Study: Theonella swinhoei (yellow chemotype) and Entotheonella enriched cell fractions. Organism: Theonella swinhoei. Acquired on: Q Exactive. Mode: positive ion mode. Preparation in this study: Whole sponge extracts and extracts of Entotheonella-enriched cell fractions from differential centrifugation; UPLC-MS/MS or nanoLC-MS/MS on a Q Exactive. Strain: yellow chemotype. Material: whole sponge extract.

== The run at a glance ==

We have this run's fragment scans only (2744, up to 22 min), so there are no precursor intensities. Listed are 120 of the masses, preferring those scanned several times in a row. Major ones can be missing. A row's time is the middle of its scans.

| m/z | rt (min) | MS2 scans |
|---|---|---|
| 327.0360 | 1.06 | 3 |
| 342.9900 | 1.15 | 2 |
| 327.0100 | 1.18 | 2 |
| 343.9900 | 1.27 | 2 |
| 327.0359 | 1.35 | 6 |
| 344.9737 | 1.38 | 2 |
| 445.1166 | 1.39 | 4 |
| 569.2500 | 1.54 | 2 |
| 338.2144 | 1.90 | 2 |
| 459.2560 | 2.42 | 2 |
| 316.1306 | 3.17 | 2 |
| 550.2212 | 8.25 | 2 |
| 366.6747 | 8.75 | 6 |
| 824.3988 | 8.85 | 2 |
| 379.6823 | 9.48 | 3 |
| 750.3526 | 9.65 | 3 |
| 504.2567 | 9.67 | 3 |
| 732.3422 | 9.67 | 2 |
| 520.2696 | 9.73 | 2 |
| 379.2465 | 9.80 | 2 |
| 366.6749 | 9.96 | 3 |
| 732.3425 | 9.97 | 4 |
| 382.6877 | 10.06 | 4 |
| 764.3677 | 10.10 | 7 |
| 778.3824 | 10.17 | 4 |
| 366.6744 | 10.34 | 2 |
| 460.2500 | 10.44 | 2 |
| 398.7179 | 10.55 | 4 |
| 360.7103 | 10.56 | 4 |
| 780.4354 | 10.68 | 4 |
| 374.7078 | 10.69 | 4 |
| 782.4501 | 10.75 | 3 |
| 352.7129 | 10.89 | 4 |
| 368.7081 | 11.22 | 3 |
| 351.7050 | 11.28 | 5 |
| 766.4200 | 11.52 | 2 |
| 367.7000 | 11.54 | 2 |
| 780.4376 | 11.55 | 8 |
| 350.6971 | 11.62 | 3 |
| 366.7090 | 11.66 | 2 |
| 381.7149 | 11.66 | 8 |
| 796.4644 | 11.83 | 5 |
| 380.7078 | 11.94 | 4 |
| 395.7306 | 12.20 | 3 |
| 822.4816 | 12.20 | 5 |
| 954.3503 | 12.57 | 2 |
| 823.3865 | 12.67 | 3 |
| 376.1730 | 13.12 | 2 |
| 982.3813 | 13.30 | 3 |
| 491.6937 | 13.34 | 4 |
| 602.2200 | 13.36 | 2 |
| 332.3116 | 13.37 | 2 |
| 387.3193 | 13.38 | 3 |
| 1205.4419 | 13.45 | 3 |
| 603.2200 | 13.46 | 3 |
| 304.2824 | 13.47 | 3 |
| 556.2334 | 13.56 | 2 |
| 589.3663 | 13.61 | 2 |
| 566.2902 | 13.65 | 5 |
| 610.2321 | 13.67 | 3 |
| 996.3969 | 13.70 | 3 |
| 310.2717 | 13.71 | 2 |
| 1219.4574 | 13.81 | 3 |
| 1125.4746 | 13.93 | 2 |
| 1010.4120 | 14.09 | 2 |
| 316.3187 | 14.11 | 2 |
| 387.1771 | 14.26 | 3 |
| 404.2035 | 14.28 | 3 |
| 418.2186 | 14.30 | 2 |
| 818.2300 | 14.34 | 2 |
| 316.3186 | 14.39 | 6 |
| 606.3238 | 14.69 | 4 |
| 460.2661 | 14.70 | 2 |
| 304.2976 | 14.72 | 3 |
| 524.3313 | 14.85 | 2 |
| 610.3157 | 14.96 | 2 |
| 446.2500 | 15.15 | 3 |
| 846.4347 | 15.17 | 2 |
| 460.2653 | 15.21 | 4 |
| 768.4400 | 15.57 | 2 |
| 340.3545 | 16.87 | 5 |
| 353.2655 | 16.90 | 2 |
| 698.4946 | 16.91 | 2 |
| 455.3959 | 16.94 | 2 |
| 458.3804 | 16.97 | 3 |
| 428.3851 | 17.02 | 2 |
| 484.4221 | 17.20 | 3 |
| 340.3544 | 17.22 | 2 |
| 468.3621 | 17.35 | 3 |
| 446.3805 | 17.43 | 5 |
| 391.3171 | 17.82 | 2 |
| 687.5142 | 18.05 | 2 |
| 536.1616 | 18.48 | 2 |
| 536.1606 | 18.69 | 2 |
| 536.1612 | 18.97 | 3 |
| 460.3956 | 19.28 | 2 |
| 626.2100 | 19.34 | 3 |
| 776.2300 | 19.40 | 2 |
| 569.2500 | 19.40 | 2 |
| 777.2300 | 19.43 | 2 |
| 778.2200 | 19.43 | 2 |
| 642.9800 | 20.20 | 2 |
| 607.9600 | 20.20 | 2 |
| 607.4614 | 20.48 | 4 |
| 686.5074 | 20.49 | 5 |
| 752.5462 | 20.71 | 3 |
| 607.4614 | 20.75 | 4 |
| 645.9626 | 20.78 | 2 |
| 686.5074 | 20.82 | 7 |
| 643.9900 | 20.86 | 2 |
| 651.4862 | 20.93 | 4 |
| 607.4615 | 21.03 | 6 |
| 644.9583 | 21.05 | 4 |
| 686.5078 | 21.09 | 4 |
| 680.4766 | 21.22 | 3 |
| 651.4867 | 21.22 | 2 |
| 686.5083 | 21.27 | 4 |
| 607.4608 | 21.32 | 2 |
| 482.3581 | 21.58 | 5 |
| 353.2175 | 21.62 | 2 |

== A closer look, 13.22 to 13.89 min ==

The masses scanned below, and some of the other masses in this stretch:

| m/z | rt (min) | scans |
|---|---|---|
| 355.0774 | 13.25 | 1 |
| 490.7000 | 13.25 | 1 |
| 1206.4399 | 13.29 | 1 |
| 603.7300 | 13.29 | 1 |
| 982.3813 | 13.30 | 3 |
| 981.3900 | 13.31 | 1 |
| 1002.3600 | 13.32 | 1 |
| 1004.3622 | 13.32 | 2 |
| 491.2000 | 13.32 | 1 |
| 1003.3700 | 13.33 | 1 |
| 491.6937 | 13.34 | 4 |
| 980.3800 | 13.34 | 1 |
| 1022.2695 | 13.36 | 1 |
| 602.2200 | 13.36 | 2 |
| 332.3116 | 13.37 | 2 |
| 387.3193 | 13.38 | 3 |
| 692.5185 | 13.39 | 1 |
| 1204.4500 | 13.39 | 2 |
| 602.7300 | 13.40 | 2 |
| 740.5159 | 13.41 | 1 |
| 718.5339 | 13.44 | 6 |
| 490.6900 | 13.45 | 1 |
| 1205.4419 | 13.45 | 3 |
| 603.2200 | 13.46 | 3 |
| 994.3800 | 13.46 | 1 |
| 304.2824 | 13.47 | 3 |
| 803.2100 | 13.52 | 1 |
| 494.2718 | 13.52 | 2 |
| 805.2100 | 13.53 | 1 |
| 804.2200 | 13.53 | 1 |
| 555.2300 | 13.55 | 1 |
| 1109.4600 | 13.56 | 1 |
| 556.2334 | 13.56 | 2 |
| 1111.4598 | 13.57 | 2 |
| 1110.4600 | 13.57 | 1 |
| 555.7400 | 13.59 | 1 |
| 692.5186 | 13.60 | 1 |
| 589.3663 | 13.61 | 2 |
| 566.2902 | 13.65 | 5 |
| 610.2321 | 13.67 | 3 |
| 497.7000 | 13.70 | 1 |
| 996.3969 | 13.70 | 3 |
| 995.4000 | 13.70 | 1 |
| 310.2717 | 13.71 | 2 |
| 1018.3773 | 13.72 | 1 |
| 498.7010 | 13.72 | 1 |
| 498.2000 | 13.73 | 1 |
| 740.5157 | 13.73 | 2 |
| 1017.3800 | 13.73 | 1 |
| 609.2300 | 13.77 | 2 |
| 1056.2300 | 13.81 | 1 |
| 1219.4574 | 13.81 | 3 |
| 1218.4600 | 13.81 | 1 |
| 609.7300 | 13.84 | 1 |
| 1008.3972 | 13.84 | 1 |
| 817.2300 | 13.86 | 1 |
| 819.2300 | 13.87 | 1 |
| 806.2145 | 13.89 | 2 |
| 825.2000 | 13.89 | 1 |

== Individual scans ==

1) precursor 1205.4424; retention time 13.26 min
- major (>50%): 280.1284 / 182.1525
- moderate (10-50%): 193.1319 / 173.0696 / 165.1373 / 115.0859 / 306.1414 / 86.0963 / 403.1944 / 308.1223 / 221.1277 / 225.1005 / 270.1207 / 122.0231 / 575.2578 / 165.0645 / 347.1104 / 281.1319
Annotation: Fragments with one fitting formula: 165.1373 C10H17N2+, 115.0859 C5H11N2O+, 86.0963 C5H12N+. Commonly read as 86.0963 (leucine or isoleucine immonium), though other structures fit. No confident formula. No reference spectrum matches.

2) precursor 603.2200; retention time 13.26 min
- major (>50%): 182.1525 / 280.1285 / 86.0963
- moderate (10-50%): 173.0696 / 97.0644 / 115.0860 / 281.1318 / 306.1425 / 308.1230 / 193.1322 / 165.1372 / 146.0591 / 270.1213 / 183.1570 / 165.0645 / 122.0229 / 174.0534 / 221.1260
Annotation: Fragments with one fitting formula: 165.1372 C10H17N2+, 115.0860 C5H11N2O+, 97.0644 C6H9O+, 86.0963 C5H12N+. Commonly read as 86.0963 (leucine or isoleucine immonium), though other structures fit. No confident formula. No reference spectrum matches.

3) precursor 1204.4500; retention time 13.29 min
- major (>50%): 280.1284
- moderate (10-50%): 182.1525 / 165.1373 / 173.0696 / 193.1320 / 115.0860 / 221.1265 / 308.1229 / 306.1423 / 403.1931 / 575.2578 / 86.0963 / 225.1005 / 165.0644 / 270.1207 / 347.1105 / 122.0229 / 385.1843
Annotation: Fragments with one fitting formula: 165.1373 C10H17N2+, 115.0860 C5H11N2O+, 86.0963 C5H12N+. Commonly read as 86.0963 (leucine or isoleucine immonium), though other structures fit. No confident formula. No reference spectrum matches.

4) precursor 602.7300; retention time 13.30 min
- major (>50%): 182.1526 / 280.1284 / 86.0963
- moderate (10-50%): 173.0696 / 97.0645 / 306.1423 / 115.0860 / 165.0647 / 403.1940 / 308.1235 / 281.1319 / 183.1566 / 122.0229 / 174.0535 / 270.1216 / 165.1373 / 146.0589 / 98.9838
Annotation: Fragments with one fitting formula: 165.1373 C10H17N2+, 115.0860 C5H11N2O+, 97.0645 C6H9O+, 86.0963 C5H12N+. Commonly read as 86.0963 (leucine or isoleucine immonium), though other structures fit. No confident formula. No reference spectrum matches.

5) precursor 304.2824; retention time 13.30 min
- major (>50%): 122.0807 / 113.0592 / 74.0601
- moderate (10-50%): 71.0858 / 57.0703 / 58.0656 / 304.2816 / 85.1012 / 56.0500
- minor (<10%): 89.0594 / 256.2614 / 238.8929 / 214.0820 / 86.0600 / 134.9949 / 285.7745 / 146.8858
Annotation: Likely formula C17H37NO3 ([M+H]+, ion C17H38NO3+).
Annotated peaks:
- m/z 304.2816 C17H38NO3+ precursor
- m/z 256.2614 C16H34NO+ (loss of CH4O2)
- m/z 122.0807 C4H12NO3+
- m/z 113.0592 C6H9O2+
- m/z 86.0600 C4H8NO+
- m/z 85.1012 C6H13+
- m/z 74.0601 C3H8NO+
- m/z 71.0858 C5H11+
- m/z 58.0656 C3H8N+
- m/z 57.0703 C4H9+
- m/z 56.0500 C3H6N+
Ranked candidates for C17H37NO3 [M+H]+:
- N,N-bis(2-hydroxyethyl)tridecan-1-amine oxide, CCCCCCCCCCCCC[N+]([O-])(CCO)CCO 49%
- other 51%

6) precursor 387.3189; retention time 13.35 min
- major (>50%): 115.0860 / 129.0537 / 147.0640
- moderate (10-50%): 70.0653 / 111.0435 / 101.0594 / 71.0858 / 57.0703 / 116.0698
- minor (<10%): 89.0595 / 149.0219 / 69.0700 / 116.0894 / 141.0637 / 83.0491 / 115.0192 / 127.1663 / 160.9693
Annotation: Candidate ion formulas, none certain: C21H43N2O4+, score 0.88. The first would be C21H42N2O4 as [M+H]+. If C21H43N2O4+: fragment formulas: 147.0640 C6H11O4+, 129.0537 C6H9O3+, 116.0698 C5H10NO2+, 115.0860 C5H11N2O+, 111.0435 C6H7O2+, 101.0594 C5H9O2+, 71.0858 C5H11+, 70.0653 C4H8N+, 57.0703 C4H9+. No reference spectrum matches.

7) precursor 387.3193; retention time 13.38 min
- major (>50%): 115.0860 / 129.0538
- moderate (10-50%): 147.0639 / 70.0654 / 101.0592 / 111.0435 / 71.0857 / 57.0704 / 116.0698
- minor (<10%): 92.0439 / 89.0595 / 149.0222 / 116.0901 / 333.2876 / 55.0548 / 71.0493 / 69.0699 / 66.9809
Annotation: Candidate ion formulas, none certain: C21H43N2O4+, score 0.66. The first would be C21H42N2O4 as [M+H]+. If C21H43N2O4+: assigned product ions: 147.0639 C6H11O4+, 129.0538 C6H9O3+, 116.0698 C5H10NO2+, 115.0860 C5H11N2O+, 111.0435 C6H7O2+, 101.0592 C5H9O2+, 71.0857 C5H11+, 70.0654 C4H8N+, 57.0704 C4H9+. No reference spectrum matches.

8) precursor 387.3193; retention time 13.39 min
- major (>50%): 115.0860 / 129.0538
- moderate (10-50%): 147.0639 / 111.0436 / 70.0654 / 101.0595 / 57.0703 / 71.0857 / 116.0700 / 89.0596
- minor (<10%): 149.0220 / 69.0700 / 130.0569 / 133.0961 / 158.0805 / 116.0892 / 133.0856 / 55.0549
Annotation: Candidate ion formulas, none certain: C21H43N2O4+, score 0.64. The first would be C21H42N2O4 as [M+H]+. If C21H43N2O4+: peaks explained: 147.0639 C6H11O4+, 129.0538 C6H9O3+, 116.0700 C5H10NO2+, 115.0860 C5H11N2O+, 111.0436 C6H7O2+, 101.0595 C5H9O2+, 71.0857 C5H11+, 70.0654 C4H8N+, 69.0700 C5H9+, 57.0703 C4H9+. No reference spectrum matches.

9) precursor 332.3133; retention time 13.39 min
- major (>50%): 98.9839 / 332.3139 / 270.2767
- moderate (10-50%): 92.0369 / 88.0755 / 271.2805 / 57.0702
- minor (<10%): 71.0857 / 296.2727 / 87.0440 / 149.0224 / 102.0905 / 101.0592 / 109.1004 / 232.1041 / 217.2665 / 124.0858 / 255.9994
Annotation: Best ion formula, uncertain: C19H42NO3+.

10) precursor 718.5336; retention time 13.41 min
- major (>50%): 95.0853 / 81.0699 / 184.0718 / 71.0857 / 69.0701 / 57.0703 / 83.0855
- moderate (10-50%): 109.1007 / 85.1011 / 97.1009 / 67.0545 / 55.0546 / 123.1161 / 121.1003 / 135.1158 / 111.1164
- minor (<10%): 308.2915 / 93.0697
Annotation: Ion formula C39H77NO8P+; adduct and structure open.
Annotated peaks:
- m/z 184.0718 C5H15NO4P+
- m/z 135.1158 C10H15+
- m/z 123.1161 C9H15+
- m/z 121.1003 C9H13+
- m/z 111.1164 C8H15+
- m/z 109.1007 C8H13+
- m/z 97.1009 C7H13+
- m/z 95.0853 C7H11+
- m/z 93.0697 C7H9+
- m/z 85.1011 C6H13+
- m/z 83.0855 C6H11+
- m/z 81.0699 C6H9+
- m/z 71.0857 C5H11+
- m/z 69.0701 C5H9+
- m/z 67.0545 C5H7+
- m/z 57.0703 C4H9+
- m/z 55.0546 C4H7+

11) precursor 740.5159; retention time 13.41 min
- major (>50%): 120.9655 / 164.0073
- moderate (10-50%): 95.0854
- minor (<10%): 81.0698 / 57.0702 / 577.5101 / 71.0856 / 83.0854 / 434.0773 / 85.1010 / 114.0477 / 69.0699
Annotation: Best ion formula, uncertain: C39H76NNaO8P+. Much of the strong signal is not assigned to this ion.

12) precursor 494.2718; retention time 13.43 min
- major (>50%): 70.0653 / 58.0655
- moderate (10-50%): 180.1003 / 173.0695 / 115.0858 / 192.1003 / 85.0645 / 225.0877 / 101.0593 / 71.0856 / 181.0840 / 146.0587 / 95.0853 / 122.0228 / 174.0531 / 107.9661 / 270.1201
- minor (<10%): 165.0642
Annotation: Best ion formula, uncertain: C26H40NO8+. A better scan would help confirm this.
Annotated peaks:
- m/z 192.1003 C11H14NO2+
- m/z 180.1003 C10H14NO2+
- m/z 146.0587 C9H8NO+
- m/z 122.0228 C6H4NO2+
- m/z 101.0593 C5H9O2+
- m/z 95.0853 C7H11+
- m/z 85.0645 C5H9O+
- m/z 71.0856 C5H11+
- m/z 70.0653 C4H8N+
- m/z 58.0655 C3H8N+

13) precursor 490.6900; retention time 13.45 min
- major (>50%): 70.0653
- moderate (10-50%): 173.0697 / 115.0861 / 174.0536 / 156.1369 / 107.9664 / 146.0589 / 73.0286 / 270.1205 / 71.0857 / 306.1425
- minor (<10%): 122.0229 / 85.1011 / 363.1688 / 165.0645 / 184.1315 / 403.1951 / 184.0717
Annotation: Fragments with one fitting formula: 115.0861 C5H11N2O+, 85.1011 C6H13+, 73.0286 C3H5O2+, 71.0857 C5H11+, 70.0653 C4H8N+. Commonly read as 70.0653 (proline immonium), though other structures fit. No confident formula. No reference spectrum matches.

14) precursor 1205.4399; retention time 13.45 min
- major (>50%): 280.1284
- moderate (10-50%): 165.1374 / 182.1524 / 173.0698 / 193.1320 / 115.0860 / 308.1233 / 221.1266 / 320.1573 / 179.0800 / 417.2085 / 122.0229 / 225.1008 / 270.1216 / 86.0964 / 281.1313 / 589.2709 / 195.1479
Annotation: Fragments with one fitting formula: 165.1374 C10H17N2+, 115.0860 C5H11N2O+, 86.0964 C5H12N+. Commonly read as 86.0964 (leucine or isoleucine immonium), though other structures fit. No confident formula. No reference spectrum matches.

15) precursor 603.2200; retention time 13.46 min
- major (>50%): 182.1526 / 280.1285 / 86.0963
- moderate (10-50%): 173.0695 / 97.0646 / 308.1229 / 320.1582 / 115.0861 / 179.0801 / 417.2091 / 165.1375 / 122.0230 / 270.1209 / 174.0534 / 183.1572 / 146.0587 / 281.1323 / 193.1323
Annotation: Fragments with one fitting formula: 165.1375 C10H17N2+, 115.0861 C5H11N2O+, 97.0646 C6H9O+, 86.0963 C5H12N+. Commonly read as 86.0963 (leucine or isoleucine immonium), though other structures fit. No confident formula. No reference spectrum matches.

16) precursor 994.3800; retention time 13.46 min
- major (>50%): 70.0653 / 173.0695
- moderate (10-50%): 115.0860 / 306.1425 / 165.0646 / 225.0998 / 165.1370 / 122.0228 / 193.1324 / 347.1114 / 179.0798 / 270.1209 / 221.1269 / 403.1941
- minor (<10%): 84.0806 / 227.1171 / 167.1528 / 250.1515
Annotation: Fragments with one fitting formula: 167.1528 C10H19N2+, 115.0860 C5H11N2O+, 84.0806 C5H10N+, 70.0653 C4H8N+. Commonly read as 70.0653 (proline immonium), though other structures fit. No confident formula. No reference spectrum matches.

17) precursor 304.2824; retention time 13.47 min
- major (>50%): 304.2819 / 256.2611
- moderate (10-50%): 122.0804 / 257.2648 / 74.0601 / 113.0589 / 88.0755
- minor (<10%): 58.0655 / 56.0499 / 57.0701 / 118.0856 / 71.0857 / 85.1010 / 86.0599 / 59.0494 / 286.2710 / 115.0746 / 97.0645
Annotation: Ion formula C17H38NO3+; adduct and structure open.

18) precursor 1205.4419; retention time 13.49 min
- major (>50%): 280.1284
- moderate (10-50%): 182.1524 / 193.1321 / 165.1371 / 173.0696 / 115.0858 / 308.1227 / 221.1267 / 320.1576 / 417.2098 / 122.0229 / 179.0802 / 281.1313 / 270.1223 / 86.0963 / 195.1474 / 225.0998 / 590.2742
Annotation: Fragments with one fitting formula: 115.0858 C5H11N2O+, 86.0963 C5H12N+. Commonly read as 86.0963 (leucine or isoleucine immonium), though other structures fit. No confident formula. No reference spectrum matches.

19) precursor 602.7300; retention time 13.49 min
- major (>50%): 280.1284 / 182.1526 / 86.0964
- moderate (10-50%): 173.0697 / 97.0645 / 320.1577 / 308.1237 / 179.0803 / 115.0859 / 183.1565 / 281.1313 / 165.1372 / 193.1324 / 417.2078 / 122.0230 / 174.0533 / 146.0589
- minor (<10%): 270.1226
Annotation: Fragments with one fitting formula: 165.1372 C10H17N2+, 115.0859 C5H11N2O+, 97.0645 C6H9O+, 86.0964 C5H12N+. Commonly read as 86.0964 (leucine or isoleucine immonium), though other structures fit. No confident formula. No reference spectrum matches.

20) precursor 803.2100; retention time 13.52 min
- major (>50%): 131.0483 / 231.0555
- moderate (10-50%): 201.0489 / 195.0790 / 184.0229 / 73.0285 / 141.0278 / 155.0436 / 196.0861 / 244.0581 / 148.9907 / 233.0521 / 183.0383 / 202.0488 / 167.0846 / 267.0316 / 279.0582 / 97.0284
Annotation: Fragments with one fitting formula: 97.0284 C5H5O2+, 73.0285 C3H5O2+. No confident formula. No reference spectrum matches.

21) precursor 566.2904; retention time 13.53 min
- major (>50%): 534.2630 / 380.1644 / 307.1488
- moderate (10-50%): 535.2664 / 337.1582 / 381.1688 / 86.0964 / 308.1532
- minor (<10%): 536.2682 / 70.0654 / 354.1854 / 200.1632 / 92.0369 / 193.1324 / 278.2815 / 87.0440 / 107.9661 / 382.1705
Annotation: Likely formula C27H45NO10 ([M+Na]+, ion C27H45NNaO10+).
Annotated peaks:
- m/z 534.2630 C26H41NNaO9+ (loss of CH4O)
- m/z 200.1632 C11H22NO2+
- m/z 86.0964 C5H12N+
- m/z 70.0654 C4H8N+
Ranked candidates for C27H45NO10 [M+Na]+:
- C=C1CC(OC)(C(O)C(=O)NC2OCOC3C2OC(CC(O)CCCC=O)C(C)(C)C3OC)OC(C)C1C 42%
- C=C1CC(OC)(C(O)C(=O)NC2OCOC3C2OC(CC2CCCC(O)O2)C(C)(C)C3OC)OC(C)C1C 21%
- C=C1CC(OC)(C(O)C(=O)NC2OCOC3CC(C)(C)C(CC(O)CCCC(=O)OC)OC32)OC(C)C1C 7%
- other 30%

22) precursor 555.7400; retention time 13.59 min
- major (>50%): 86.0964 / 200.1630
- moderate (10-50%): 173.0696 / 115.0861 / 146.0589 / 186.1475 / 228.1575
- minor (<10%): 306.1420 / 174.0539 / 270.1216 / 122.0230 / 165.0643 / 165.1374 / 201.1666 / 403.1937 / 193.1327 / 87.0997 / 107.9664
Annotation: Fragments with one fitting formula: 165.1374 C10H17N2+, 115.0861 C5H11N2O+, 86.0964 C5H12N+. Commonly read as 86.0964 (leucine or isoleucine immonium), though other structures fit. No confident formula. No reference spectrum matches.

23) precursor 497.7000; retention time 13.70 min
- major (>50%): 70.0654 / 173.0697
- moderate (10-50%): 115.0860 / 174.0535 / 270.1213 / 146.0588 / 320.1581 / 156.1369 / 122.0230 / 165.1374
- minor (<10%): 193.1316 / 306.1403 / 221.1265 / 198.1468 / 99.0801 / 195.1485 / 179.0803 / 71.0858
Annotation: Fragments with one fitting formula: 165.1374 C10H17N2+, 115.0860 C5H11N2O+, 99.0801 C6H11O+, 71.0858 C5H11+, 70.0654 C4H8N+. Commonly read as 70.0654 (proline immonium), though other structures fit. No confident formula. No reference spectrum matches.

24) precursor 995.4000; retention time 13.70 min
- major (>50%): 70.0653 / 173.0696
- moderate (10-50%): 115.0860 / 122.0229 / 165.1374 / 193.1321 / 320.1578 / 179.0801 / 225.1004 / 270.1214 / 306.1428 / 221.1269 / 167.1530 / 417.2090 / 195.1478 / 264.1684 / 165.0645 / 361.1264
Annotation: Fragments with one fitting formula: 167.1530 C10H19N2+, 165.1374 C10H17N2+, 115.0860 C5H11N2O+, 70.0653 C4H8N+. Commonly read as 70.0653 (proline immonium), though other structures fit. No confident formula. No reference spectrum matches.

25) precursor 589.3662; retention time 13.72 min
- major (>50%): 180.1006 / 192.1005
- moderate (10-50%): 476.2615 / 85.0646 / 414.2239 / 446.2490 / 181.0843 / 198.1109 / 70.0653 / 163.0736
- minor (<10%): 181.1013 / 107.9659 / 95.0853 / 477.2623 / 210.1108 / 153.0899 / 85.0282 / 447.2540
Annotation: Fragments with one fitting formula: 95.0853 C7H11+, 85.0646 C5H9O+, 85.0282 C4H5O2+, 70.0653 C4H8N+. Candidate ion formulas, none certain: C29H53N2O10+, score 0.09. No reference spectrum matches.

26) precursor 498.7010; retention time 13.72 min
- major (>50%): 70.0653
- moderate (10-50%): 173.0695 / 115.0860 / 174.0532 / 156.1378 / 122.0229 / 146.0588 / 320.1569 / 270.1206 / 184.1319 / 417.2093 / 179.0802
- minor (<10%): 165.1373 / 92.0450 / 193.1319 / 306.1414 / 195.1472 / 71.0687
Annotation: Fragments with one fitting formula: 165.1373 C10H17N2+, 156.1378 C9H18NO+, 115.0860 C5H11N2O+, 70.0653 C4H8N+. Commonly read as 70.0653 (proline immonium), though other structures fit. No confident formula. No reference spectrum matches.

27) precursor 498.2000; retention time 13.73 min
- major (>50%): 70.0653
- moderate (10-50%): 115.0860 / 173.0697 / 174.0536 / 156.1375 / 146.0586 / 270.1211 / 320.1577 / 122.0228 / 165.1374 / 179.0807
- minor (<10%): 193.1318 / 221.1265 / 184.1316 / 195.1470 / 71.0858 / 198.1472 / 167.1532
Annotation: Fragments with one fitting formula: 165.1374 C10H17N2+, 156.1375 C9H18NO+, 115.0860 C5H11N2O+, 71.0858 C5H11+, 70.0653 C4H8N+. Commonly read as 70.0653 (proline immonium), though other structures fit. No confident formula. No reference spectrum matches.

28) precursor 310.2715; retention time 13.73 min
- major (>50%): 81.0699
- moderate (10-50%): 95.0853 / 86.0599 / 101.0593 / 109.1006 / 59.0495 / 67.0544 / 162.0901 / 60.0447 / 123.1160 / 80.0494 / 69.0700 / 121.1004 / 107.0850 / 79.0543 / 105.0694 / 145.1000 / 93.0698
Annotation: Ion formula C19H36NO2+; adduct and structure open.
Annotated peaks:
- m/z 145.1000 C11H13+
- m/z 123.1160 C9H15+
- m/z 121.1004 C9H13+
- m/z 109.1006 C8H13+
- m/z 107.0850 C8H11+
- m/z 105.0694 C8H9+
- m/z 101.0593 C5H9O2+
- m/z 95.0853 C7H11+
- m/z 93.0698 C7H9+
- m/z 86.0599 C4H8NO+
- m/z 81.0699 C6H9+
- m/z 80.0494 C5H6N+
- m/z 79.0543 C6H7+
- m/z 69.0700 C5H9+
- m/z 67.0544 C5H7+
- m/z 60.0447 C2H6NO+
- m/z 59.0495 C3H7O+

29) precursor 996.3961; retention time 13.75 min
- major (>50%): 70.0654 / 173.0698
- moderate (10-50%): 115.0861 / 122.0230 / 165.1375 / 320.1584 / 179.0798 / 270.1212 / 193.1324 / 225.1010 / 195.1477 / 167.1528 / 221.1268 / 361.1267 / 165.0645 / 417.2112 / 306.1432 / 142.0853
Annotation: Fragments with one fitting formula: 165.1375 C10H17N2+, 142.0853 C7H12NO2+, 115.0861 C5H11N2O+, 70.0654 C4H8N+. Commonly read as 70.0654 (proline immonium), though other structures fit. No confident formula. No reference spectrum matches.

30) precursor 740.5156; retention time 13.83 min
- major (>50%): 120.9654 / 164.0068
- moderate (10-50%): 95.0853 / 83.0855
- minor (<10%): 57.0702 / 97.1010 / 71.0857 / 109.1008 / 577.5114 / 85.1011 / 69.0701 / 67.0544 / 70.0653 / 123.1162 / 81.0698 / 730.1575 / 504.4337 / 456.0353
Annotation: Best ion formula, uncertain: C39H76NNaO8P+. Much of the strong signal is not assigned to this ion.

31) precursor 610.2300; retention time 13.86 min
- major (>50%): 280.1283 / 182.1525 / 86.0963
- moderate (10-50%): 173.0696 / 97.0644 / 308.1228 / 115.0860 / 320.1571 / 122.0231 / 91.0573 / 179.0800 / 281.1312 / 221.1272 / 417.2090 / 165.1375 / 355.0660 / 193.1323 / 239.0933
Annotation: Fragments with one fitting formula: 165.1375 C10H17N2+, 115.0860 C5H11N2O+, 97.0644 C6H9O+, 86.0963 C5H12N+. Commonly read as 86.0963 (leucine or isoleucine immonium), though other structures fit. No confident formula. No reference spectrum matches.

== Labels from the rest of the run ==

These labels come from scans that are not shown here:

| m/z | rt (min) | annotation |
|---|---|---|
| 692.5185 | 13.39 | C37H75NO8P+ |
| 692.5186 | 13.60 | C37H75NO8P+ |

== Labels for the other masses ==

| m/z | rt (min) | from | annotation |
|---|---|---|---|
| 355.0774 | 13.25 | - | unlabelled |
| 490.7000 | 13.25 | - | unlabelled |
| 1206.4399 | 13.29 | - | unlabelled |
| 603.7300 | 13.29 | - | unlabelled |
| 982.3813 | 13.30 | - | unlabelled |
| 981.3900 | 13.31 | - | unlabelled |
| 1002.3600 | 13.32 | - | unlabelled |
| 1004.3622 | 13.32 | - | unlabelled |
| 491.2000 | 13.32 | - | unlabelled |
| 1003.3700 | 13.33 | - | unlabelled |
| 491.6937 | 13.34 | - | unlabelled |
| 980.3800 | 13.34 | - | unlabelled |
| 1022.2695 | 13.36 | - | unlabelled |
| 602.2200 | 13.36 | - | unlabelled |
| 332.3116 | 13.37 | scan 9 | tentatively C19H42NO3+ |
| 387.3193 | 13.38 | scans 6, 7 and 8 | unlabelled |
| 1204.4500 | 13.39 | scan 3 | unlabelled |
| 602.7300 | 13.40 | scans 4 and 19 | unlabelled |
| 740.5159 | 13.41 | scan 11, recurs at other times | tentatively C39H76NNaO8P+ (the spectrum may be mixed) (perhaps background, or a peak's tail) |
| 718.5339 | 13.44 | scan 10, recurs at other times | C39H77NO8P+ (perhaps background, or a peak's tail) |
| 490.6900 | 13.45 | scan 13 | unlabelled |
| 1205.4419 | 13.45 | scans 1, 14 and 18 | unlabelled |
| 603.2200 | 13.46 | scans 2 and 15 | unlabelled |
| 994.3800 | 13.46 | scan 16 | unlabelled |
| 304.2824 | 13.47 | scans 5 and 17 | probably C17H37NO3 [M+H]+ |
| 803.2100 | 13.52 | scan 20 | unlabelled |
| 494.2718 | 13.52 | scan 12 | tentatively C26H40NO8+ |
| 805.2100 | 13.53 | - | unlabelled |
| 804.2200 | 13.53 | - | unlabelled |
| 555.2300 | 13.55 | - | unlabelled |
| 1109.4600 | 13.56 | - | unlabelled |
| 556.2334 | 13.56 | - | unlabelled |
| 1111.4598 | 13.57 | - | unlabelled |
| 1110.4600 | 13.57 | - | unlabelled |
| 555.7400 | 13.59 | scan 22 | unlabelled |
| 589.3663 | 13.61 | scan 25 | unlabelled |
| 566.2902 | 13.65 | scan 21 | probably C27H45NO10 [M+Na]+ |
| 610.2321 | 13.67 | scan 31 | unlabelled |
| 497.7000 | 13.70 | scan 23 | unlabelled |
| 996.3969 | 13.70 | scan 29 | unlabelled |
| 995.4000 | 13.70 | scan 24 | unlabelled |
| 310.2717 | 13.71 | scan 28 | C19H36NO2+ |
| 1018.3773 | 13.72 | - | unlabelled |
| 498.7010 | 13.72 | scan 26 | unlabelled |
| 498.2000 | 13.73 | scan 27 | unlabelled |
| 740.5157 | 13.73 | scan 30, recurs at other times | tentatively C39H76NNaO8P+ (the spectrum may be mixed) (perhaps background, or a peak's tail) |
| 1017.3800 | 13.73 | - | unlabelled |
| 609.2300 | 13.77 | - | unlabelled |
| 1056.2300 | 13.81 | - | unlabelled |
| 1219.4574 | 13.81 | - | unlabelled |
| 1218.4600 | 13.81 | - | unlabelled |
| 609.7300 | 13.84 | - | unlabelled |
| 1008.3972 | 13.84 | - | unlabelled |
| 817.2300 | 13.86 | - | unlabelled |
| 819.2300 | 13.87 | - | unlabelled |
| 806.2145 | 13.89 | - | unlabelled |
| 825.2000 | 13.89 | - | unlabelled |